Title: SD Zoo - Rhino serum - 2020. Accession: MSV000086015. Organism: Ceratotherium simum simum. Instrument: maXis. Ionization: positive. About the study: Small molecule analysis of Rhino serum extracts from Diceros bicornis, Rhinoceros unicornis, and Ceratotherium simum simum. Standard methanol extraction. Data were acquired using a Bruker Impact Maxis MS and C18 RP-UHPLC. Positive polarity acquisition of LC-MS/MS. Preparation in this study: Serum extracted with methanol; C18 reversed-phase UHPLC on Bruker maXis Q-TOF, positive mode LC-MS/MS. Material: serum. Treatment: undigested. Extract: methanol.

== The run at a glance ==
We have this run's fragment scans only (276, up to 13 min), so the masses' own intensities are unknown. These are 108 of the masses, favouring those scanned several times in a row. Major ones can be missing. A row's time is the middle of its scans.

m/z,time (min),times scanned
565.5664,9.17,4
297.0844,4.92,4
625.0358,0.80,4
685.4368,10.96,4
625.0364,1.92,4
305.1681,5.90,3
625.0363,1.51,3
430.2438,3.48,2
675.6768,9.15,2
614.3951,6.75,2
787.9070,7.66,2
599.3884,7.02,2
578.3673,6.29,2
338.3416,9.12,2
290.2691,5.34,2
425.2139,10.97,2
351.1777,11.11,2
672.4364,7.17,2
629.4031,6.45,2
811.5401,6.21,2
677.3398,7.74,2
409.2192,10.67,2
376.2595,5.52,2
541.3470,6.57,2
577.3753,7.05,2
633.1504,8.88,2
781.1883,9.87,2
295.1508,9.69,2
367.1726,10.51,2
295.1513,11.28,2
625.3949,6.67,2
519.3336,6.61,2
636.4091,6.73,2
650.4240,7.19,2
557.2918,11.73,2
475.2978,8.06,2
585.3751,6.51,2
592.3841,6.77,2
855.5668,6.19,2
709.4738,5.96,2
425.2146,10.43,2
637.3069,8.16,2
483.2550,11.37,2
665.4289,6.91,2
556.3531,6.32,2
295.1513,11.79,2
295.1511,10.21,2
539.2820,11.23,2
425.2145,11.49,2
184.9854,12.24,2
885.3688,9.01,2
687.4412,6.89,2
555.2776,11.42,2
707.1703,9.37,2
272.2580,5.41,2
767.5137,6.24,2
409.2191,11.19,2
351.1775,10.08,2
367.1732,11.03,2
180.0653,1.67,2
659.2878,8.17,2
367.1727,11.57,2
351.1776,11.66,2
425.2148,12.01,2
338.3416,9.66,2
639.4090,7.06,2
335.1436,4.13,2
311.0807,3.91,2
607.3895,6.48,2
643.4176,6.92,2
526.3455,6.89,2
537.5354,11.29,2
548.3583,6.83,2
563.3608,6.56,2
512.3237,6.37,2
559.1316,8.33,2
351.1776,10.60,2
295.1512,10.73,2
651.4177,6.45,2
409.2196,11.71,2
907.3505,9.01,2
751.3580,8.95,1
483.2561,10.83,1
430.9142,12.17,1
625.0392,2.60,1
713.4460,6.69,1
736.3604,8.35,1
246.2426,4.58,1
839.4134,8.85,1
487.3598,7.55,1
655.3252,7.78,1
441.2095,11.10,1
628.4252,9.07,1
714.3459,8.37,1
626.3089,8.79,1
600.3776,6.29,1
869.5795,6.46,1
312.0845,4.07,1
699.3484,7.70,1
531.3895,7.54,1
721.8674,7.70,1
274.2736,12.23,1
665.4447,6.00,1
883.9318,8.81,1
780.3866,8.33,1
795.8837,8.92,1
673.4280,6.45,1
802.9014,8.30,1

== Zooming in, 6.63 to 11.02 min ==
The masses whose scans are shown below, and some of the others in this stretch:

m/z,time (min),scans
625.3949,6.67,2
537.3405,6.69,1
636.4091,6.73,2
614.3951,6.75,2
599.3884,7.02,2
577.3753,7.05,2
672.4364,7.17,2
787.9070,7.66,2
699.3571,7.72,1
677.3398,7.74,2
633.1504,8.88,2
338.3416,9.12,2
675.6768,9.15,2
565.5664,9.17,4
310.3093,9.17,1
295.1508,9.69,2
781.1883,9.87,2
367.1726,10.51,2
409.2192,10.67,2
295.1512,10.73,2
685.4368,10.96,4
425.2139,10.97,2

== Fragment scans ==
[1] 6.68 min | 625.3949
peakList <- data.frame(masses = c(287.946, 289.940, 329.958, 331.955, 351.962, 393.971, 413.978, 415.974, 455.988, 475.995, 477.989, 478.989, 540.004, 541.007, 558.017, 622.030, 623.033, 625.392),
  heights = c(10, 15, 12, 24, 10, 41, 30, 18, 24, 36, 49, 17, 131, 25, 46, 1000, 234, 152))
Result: Best ion formula, uncertain: C34H57O10+. This spectrum alone may not be enough to confirm it. Much of the strong signal is not assigned to this ion.

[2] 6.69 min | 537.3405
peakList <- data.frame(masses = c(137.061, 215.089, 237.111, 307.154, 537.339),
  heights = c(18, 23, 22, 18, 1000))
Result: Tentatively Butyryl trihexyl citrate, CCCCCCOC(=O)CC(CC(=O)OCCCCCC)(OC(=O)CCC)C(=O)OCCCCCC (C28H50O8, [M+Na]+).
Annotated peaks: 537.339: precursor; 307.154: C15H24NaO5+; 215.089: C8H16NaO5+
Structure candidates for C28H50O8 [M+Na]+, most likely first: Butyryl trihexyl citrate, CCCCCCOC(=O)CC(CC(=O)OCCCCCC)(OC(=O)CCC)C(=O)OCCCCCC, p=0.58; other, p=0.42

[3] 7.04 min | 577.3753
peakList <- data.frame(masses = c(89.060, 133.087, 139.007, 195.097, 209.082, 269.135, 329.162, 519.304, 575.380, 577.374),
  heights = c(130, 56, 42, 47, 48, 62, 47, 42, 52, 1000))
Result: Best ion formula, uncertain: C33H53O8+.
Annotated peaks: 577.374: precursor; 329.162: C16H25O7+; 209.082: C11H13O4+

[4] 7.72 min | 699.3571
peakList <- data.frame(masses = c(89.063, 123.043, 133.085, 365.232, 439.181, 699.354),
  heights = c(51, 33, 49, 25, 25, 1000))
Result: Best ion formula, uncertain: C33H56NaO14+.

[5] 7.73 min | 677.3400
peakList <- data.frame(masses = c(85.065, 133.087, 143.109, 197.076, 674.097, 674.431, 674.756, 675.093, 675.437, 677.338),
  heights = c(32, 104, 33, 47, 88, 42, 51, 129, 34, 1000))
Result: Fragments with one fitting formula: 133.087 C6H13O3+, 85.065 C5H9O+.

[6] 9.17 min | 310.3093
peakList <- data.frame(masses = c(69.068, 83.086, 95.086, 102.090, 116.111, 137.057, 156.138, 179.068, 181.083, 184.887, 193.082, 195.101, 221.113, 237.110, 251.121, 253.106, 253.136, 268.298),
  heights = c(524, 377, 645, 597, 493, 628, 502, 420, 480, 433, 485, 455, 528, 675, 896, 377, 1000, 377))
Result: Best ion formula, uncertain: C20H40NO+. This scan alone may not settle the call. Much of the strong signal is not assigned to this ion.

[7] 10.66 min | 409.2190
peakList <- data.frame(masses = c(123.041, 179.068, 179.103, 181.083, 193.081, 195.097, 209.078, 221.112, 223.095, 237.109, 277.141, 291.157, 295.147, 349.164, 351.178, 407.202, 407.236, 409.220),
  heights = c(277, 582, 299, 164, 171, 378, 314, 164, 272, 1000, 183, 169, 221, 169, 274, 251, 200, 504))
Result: Best ion formula, uncertain: C20H34NaO7+. This scan alone may not settle the call.
Annotated peaks: 409.220: precursor; 351.178: C17H28NaO6+; 349.164: C17H26NaO6+; 291.157: C15H24NaO4+; 277.141: C14H22NaO4+; 237.109: C11H18NaO4+; 223.095: C10H16NaO4+; 209.078: C9H14NaO4+; 181.083: C8H14NaO3+; 179.068: C8H12NaO3+; 123.041: C5H8NaO2+

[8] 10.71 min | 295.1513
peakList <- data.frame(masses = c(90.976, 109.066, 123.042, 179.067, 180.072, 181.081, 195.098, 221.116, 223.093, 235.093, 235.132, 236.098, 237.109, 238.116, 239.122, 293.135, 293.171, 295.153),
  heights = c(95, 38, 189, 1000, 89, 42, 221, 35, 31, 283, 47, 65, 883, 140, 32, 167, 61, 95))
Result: Best ion formula, uncertain: C14H24NaO5+.
Annotated peaks: 295.153: precursor; 237.109: C11H18NaO4+; 235.093: C11H16NaO4+; 179.067: C8H12NaO3+; 123.042: C5H8NaO2+
Structure candidates for C14H24O5 [M+Na]+, most likely first: 1,2-bis[(4S)-2,2-dimethyl-1,3-dioxolan-4-yl]but-3-en-2-ol, C=CC(O)(CC1COC(C)(C)O1)C1COC(C)(C)O1, p=0.16; other, p=0.84

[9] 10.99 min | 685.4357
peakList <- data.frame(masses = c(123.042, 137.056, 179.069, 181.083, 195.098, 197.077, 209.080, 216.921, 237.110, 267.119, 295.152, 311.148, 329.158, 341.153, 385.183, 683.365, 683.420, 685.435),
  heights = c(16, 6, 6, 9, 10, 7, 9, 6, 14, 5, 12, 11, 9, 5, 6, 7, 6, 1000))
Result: The ion is C42H63NaO4P+. This ion alone may not settle the call.

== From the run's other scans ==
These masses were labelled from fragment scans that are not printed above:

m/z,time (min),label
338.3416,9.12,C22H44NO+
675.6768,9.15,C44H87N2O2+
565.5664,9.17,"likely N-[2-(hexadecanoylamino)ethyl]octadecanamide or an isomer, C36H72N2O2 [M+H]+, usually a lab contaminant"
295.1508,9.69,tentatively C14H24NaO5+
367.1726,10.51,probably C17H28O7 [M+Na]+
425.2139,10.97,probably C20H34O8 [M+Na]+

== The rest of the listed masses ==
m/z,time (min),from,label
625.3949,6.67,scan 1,tentatively C34H57O10+ (the spectrum may be mixed)
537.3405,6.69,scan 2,"tentatively Butyryl trihexyl citrate, C28H50O8 [M+Na]+, usually a lab contaminant"
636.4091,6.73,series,"probably an ethoxylated polymer, one of a series with steps of C2H4O"
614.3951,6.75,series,"probably an ethoxylated polymer, one of a series with steps of C2H4O"
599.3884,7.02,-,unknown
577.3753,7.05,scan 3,tentatively C33H53O8+
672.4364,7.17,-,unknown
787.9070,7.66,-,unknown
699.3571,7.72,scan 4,"tentatively C33H56NaO14+, in a PEG-type series, so probably a contaminant"
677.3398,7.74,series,"probably an ethoxylated polymer, one of a series with steps of C2H4O"
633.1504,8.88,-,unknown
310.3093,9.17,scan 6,tentatively C20H40NO+ (the spectrum may be mixed)
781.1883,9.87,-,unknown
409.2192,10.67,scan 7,tentatively C20H34NaO7+
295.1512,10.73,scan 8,tentatively C14H24NaO5+
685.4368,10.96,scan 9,probably C42H63NaO4P+